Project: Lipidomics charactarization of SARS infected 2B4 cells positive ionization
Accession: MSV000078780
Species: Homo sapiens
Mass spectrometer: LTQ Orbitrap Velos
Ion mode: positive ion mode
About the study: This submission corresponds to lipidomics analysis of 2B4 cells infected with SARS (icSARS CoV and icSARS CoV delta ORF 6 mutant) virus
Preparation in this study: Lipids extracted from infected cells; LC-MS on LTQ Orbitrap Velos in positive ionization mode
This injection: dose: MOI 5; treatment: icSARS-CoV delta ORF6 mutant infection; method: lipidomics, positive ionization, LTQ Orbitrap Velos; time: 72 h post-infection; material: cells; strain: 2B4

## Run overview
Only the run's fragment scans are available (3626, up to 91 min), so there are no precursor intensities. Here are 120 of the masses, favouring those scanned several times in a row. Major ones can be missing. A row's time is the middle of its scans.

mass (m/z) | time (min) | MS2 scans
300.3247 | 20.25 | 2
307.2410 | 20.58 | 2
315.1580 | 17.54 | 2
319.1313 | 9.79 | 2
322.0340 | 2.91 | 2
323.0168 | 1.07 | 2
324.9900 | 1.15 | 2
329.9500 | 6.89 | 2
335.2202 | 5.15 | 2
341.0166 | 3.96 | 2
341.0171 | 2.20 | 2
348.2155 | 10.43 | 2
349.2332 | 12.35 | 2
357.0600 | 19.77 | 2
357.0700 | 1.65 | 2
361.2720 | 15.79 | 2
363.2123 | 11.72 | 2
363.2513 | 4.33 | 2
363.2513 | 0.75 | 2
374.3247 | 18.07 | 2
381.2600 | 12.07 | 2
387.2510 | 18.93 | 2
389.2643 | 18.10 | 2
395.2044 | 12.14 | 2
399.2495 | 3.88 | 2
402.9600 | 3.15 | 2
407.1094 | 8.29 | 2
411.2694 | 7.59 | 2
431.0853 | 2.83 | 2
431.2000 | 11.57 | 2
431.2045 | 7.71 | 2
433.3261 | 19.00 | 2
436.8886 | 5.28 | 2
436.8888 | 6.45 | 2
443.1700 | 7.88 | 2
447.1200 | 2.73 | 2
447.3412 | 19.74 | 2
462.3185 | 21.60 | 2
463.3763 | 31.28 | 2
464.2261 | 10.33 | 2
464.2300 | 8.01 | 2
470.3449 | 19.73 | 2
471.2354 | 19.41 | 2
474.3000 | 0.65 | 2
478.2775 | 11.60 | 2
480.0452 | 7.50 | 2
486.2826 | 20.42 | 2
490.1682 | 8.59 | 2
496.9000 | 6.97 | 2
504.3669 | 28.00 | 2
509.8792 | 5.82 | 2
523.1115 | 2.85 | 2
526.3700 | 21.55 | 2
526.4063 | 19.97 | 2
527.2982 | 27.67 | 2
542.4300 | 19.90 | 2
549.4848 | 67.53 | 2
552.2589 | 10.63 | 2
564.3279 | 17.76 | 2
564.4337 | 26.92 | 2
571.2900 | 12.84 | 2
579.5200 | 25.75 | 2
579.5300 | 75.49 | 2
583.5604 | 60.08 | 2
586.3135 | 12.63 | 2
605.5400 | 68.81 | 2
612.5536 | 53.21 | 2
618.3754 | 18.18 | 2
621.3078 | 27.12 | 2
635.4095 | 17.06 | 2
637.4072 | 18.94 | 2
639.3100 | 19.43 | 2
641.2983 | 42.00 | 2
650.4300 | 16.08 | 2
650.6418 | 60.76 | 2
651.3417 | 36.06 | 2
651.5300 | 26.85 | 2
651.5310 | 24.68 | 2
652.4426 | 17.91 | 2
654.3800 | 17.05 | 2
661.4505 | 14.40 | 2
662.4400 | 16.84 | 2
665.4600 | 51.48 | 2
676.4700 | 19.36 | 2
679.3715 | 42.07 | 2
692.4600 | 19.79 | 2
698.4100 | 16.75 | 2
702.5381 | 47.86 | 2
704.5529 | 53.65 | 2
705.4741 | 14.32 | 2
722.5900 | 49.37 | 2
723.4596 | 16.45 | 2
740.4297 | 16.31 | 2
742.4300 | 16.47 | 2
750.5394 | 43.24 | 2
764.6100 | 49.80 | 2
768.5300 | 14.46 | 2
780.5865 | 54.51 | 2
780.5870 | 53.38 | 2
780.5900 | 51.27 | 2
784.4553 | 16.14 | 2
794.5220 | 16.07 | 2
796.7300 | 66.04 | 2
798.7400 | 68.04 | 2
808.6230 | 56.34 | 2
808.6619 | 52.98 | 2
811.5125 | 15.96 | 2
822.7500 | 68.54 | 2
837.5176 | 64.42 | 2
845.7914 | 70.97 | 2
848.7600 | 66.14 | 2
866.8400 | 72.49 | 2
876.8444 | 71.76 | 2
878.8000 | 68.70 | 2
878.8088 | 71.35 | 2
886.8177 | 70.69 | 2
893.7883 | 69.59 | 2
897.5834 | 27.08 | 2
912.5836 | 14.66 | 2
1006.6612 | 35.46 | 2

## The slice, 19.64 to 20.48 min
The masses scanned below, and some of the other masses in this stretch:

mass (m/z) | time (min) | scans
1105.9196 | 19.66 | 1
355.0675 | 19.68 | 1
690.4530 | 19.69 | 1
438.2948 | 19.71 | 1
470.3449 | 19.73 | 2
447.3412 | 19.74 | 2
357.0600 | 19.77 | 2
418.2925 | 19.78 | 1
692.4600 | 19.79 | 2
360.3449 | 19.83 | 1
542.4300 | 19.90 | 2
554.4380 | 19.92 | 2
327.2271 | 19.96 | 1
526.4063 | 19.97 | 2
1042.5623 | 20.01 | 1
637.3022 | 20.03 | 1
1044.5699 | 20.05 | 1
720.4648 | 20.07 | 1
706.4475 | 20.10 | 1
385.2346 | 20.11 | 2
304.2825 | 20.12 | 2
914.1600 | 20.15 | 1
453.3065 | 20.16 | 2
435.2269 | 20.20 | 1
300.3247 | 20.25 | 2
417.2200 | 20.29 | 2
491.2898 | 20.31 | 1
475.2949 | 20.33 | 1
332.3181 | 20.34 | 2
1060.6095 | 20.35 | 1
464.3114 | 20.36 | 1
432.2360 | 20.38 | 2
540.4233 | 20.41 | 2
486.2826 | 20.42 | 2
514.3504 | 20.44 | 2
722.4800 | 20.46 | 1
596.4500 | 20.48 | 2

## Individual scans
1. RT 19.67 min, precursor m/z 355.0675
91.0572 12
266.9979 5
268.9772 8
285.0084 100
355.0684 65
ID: Reads as siloxane background ion. Confidence 0.95.

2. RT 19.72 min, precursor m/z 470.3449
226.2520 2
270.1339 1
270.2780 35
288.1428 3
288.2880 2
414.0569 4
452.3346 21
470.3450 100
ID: Formula only (level 4): C26H47NO6, [M+H]+.
Annotated peaks: 226.2520 = C15H32N+ | 270.2780 = C17H36NO+ | 288.1428 = C13H22NO6+ | 288.2880 = C17H38NO2+ | 452.3346 = C26H46NO5+ | 470.3450 = precursor

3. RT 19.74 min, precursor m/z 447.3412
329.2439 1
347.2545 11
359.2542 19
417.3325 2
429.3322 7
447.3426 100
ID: Ion formula probably C26H48NaO4+. A better scan would help confirm this. Confidence 0.66.
Annotated peaks: 329.2439 = C20H34NaO2+ | 347.2545 = C20H36NaO3+ | 359.2542 = C21H36NaO3+ | 417.3325 = C25H46NaO3+ | 429.3322 = C26H46NaO3+ | 447.3426 = precursor

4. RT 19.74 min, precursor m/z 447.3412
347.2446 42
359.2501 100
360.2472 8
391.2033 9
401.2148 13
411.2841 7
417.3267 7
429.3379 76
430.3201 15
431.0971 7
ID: Ion formula probably C26H48NaO4+. A better scan would help confirm this.

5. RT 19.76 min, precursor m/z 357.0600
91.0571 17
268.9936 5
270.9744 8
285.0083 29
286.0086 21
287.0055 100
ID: Reads as inorganic or metal-containing ion. A better scan would help confirm this. Confidence 0.78.

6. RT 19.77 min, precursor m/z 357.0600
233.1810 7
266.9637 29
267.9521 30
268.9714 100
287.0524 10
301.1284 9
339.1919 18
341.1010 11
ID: Reads as inorganic or metal-containing ion. A better scan would help confirm this. Confidence 0.78.

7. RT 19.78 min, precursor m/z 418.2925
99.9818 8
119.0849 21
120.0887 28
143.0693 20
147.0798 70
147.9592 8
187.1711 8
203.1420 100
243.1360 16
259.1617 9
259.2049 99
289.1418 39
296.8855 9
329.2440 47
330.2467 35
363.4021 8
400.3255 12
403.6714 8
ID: Ion formula probably C25H40NO4+. A better scan would help confirm this. Confidence 0.86.
Candidates for C25H36O4 [M+NH4]+, with the chance of each: 0.35 Lenabasum, CCCCCCC(C)(C)c1cc(O)c2c(c1)OC(C)(C)C1CC=C(C(=O)O)CC21 | 0.65 other
Annotated peaks: 119.0849 = C9H11+ | 143.0693 = C7H11O3+ | 147.0798 = C10H11O+ | 203.1420 = C14H19O+ | 243.1360 = C16H19O2+ | 259.2049 = C18H27O+ | 289.1418 = C17H21O4+

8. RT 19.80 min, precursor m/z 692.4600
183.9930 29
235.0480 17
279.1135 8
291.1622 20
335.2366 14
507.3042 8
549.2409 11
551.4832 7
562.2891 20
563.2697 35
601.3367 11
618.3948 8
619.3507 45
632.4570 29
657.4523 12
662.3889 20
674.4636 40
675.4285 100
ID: Ion formula probably C41H62N3O6+. A better scan would help confirm this. Some main peaks are unassigned, so the spectrum may be mixed.

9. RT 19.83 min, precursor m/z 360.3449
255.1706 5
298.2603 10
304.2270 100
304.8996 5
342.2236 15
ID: Composition C21H46NO3+; not identified further. A better scan would help confirm this. Some main peaks are unassigned, so the spectrum may be mixed.

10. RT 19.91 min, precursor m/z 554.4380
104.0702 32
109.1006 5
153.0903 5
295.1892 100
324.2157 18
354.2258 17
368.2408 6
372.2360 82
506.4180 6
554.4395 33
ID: Ion formula probably C32H60NO6+. A better scan would help confirm this. Confidence 0.81.
Annotated peaks: 104.0702 = C4H10NO2+ | 109.1006 = C8H13+ | 153.0903 = C9H13O2+ | 295.1892 = C17H27O4+ | 324.2157 = C18H30NO4+ | 354.2258 = C19H32NO5+ | 368.2408 = C20H34NO5+ | 372.2360 = C19H34NO6+ | 506.4180 = C31H56NO4+ | 554.4395 = precursor

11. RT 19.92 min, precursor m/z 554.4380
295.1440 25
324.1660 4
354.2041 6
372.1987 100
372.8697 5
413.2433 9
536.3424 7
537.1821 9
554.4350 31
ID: Ion formula probably C32H60NO6+. A better scan would help confirm this. Some main peaks are unassigned, so the spectrum may be mixed.

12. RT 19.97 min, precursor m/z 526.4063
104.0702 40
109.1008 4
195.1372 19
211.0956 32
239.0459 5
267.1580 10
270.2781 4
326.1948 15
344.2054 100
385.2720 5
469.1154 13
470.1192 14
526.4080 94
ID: Tentative formulas, best first: C30H56NO6+, score 0.86. The first would be C30H55NO6 as [M+H]+. If C30H56NO6+: assigned product ions: 344.2054 C17H30NO6+, 326.1948 C17H28NO5+, 270.2781 C17H36NO+, 267.1580 C15H23O4+, 211.0956 C11H15O4+, 195.1372 C12H19O2+, 109.1008 C8H13+, 104.0702 C4H10NO2+.

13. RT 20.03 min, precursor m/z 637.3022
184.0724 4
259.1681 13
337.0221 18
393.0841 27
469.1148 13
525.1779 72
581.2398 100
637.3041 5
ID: Tentatively CC(C)(C)c1ccc(OP2(=O)OCC3(CO2)COP(=O)(Oc2ccc(C(C)(C)C)cc2C(C)(C)C)OC3)c(C(C)(C)C)c1 (C33H50O8P2, [M+H]+). A better scan would help confirm this. Confidence 0.60.
Candidates for C33H50O8P2 [M+H]+, with the chance of each: 0.60 CC(C)(C)c1ccc(OP2(=O)OCC3(CO2)COP(=O)(Oc2ccc(C(C)(C)C)cc2C(C)(C)C)OC3)c(C(C)(C)C)c1 | 0.40 other
Annotated peaks: 259.1681 = C17H23O2+ | 337.0221 = C11H15O8P2+ | 393.0841 = C15H23O8P2+ | 469.1148 = C21H27O8P2+ | 525.1779 = C25H35O8P2+ | 581.2398 = C29H43O8P2+ | 637.3041 = precursor

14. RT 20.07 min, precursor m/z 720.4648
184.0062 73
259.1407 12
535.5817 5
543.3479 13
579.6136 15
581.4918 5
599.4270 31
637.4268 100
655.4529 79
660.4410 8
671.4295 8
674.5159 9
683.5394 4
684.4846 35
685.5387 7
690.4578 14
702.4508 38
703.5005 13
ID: Ion formula probably C40H66NO10+.

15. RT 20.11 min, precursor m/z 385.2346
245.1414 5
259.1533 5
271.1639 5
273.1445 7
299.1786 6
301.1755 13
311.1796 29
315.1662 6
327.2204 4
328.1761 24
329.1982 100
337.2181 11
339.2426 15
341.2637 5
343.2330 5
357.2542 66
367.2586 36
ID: Ion formula probably C24H33O4+. A better scan would help confirm this. Some main peaks are unassigned, so the spectrum may be mixed.

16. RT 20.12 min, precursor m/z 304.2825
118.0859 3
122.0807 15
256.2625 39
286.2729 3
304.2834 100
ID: [M+H]+ of C17H37NO3; a weak lead is N,N-bis(2-hydroxyethyl)tridecan-1-amine oxide, CCCCCCCCCCCCC[N+]([O-])(CCO)CCO or something close to it. Confidence 0.52.
Candidates for C17H37NO3 [M+H]+, with the chance of each: 0.39 N,N-bis(2-hydroxyethyl)tridecan-1-amine oxide, CCCCCCCCCCCCC[N+]([O-])(CCO)CCO | 0.61 other
Annotated peaks: 118.0859 = C5H12NO2+ | 122.0807 = C4H12NO3+ | 256.2625 = C16H34NO+ | 286.2729 = C17H36NO2+ | 304.2834 = precursor

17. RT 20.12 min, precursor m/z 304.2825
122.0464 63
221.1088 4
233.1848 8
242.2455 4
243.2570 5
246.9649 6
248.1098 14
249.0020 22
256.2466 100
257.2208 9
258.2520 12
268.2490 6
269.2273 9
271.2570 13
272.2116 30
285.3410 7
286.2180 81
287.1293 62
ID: Ion formula probably C17H38NO3+. A better scan would help confirm this. Some main peaks are unassigned, so the spectrum may be mixed.

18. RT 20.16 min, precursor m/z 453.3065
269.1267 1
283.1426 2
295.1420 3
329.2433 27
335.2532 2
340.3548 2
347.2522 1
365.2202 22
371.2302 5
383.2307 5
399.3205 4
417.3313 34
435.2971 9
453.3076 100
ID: Precursor loses H2O to 435.2971, HCl to 417.3313.

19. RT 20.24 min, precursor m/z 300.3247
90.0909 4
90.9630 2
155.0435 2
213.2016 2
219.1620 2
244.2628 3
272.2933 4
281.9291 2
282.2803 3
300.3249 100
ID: Ion formula probably C19H42NO+. A better scan would help confirm this.

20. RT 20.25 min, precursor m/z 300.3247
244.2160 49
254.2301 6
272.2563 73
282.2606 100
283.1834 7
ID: Composition C19H42NO+; not identified further. A better scan would help confirm this. Some main peaks are unassigned, so the spectrum may be mixed.

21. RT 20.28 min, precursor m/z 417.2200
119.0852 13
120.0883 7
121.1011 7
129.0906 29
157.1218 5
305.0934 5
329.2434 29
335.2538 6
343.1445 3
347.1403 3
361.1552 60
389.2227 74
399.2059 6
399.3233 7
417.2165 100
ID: By mass alone: 157.1218 C9H17O2+, 129.0906 C7H13O2+, 121.1011 C9H13+, 119.0852 C9H11+.

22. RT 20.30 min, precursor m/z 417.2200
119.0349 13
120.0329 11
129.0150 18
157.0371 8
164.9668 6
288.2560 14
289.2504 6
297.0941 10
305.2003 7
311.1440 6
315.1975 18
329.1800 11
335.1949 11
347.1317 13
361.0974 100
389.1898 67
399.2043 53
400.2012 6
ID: Precursor loses C2H4 to 389.1898. By mass alone: 119.0349 C5H3N4+.

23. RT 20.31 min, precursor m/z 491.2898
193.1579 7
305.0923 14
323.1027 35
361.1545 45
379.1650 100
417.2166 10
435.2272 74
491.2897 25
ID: C28H44O5P+; most likely C28H43O5P as [M+H]+. No structure assigned. Confidence 0.85.
Annotated peaks: 193.1579 = C13H21O+ | 305.0923 = C16H18O4P+ | 323.1027 = C16H20O5P+ | 361.1545 = C20H26O4P+ | 379.1650 = C20H28O5P+ | 417.2166 = C24H34O4P+ | 435.2272 = C24H36O5P+ | 491.2897 = precursor

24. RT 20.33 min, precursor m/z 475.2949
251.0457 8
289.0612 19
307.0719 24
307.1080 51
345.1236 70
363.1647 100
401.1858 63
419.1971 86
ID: Ion formula probably C28H44O4P+. Some main peaks are unassigned, so the spectrum may be mixed.

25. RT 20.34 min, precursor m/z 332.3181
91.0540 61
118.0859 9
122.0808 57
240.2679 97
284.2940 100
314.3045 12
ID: By mass alone: 122.0808 C4H12NO3+, 118.0859 C5H12NO2+, 91.0540 C7H7+.

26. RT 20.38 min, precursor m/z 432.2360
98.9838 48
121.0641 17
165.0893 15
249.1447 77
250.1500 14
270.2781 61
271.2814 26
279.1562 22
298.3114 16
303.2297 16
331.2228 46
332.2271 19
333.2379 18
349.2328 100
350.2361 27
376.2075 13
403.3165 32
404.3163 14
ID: By mass alone: 121.0641 C8H9O+.

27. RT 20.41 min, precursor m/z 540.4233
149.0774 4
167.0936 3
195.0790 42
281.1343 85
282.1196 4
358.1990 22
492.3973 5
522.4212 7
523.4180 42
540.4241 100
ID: Ion formula probably C31H58NO6+. A better scan would help confirm this.

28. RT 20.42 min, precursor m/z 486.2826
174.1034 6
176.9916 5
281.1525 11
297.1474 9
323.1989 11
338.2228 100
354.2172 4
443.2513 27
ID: Ion formula probably C28H40NO6+. A better scan would help confirm this. Confidence 0.74.
Annotated peaks: 281.1525 = C19H21O2+ | 297.1474 = C19H21O3+ | 323.1989 = C22H27O2+ | 338.2228 = C23H30O2+•

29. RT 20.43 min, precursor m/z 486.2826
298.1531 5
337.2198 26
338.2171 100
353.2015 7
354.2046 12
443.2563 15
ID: Ion formula probably C28H40NO6+. A better scan would help confirm this. Some main peaks are unassigned, so the spectrum may be mixed.

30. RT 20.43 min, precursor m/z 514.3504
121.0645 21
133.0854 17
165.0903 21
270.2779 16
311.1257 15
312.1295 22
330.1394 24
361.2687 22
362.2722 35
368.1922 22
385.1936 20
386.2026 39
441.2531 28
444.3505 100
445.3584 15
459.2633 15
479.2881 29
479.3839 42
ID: Ion formula probably C31H48NO5+. A better scan would help confirm this.

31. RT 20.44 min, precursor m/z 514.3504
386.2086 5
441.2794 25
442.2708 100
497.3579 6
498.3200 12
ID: C31H48NO5+; most likely C31H44O5 as [M+NH4]+. No structure assigned. A better scan would help confirm this. Confidence 0.72.
Annotated peaks: 442.2708 = C27H38O5+• | 498.3200 = C30H44NO5+

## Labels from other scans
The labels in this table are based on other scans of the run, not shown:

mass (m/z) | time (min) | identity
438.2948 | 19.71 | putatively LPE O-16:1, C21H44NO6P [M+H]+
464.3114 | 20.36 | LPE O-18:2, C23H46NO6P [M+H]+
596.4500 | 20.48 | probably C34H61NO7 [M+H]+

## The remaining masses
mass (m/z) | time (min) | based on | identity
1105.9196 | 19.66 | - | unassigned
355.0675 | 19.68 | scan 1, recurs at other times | probably a siloxane background ion (perhaps background, or a peak's tail)
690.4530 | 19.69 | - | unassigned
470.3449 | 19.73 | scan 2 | probably C26H47NO6 [M+H]+
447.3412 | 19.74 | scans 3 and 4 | tentatively C26H48NaO4+
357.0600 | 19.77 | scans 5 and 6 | probably an inorganic or metal-containing ion
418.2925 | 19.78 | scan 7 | tentatively C25H40NO4+
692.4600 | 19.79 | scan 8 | tentatively C41H62N3O6+ (the spectrum may be mixed)
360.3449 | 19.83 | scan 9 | probably C21H46NO3+ (the spectrum may be mixed)
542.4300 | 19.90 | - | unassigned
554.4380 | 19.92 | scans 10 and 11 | tentatively C32H60NO6+
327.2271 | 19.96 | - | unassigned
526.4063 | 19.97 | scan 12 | unassigned
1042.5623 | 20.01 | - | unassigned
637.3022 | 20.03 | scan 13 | tentatively CC(C)(C)c1ccc(OP2(=O)OCC3(CO2)COP(=O)(Oc2ccc(C(C)(C)C)cc2C(C)(C)C)OC3)c(C(C)(C)C)c1, C33H50O8P2 [M+H]+, usually a lab contaminant
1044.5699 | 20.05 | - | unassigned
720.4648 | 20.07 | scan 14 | tentatively C40H66NO10+
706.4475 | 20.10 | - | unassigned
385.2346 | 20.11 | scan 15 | tentatively C24H33O4+ (the spectrum may be mixed)
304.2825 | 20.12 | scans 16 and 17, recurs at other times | tentatively N,N-bis(2-hydroxyethyl)tridecan-1-amine oxide or an isomer, C17H37NO3 [M+H]+, usually a lab contaminant (perhaps background, or a peak's tail)
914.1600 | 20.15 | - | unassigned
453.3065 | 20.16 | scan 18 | unassigned
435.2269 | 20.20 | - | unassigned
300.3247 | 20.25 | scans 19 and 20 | tentatively C19H42NO+
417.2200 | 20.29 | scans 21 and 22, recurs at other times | unassigned (perhaps background, or a peak's tail)
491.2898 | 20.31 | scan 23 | probably C28H43O5P [M+H]+
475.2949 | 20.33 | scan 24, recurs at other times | tentatively C28H44O4P+ (the spectrum may be mixed) (perhaps background, or a peak's tail)
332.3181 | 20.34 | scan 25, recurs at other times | unassigned (perhaps background, or a peak's tail)
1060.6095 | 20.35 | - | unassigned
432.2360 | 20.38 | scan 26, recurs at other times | unassigned (perhaps background, or a peak's tail)
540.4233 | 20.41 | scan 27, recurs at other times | tentatively C31H58NO6+ (perhaps background, or a peak's tail)
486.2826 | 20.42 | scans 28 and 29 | tentatively C28H40NO6+
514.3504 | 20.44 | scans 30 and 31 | probably C31H44O5 [M+NH4]+
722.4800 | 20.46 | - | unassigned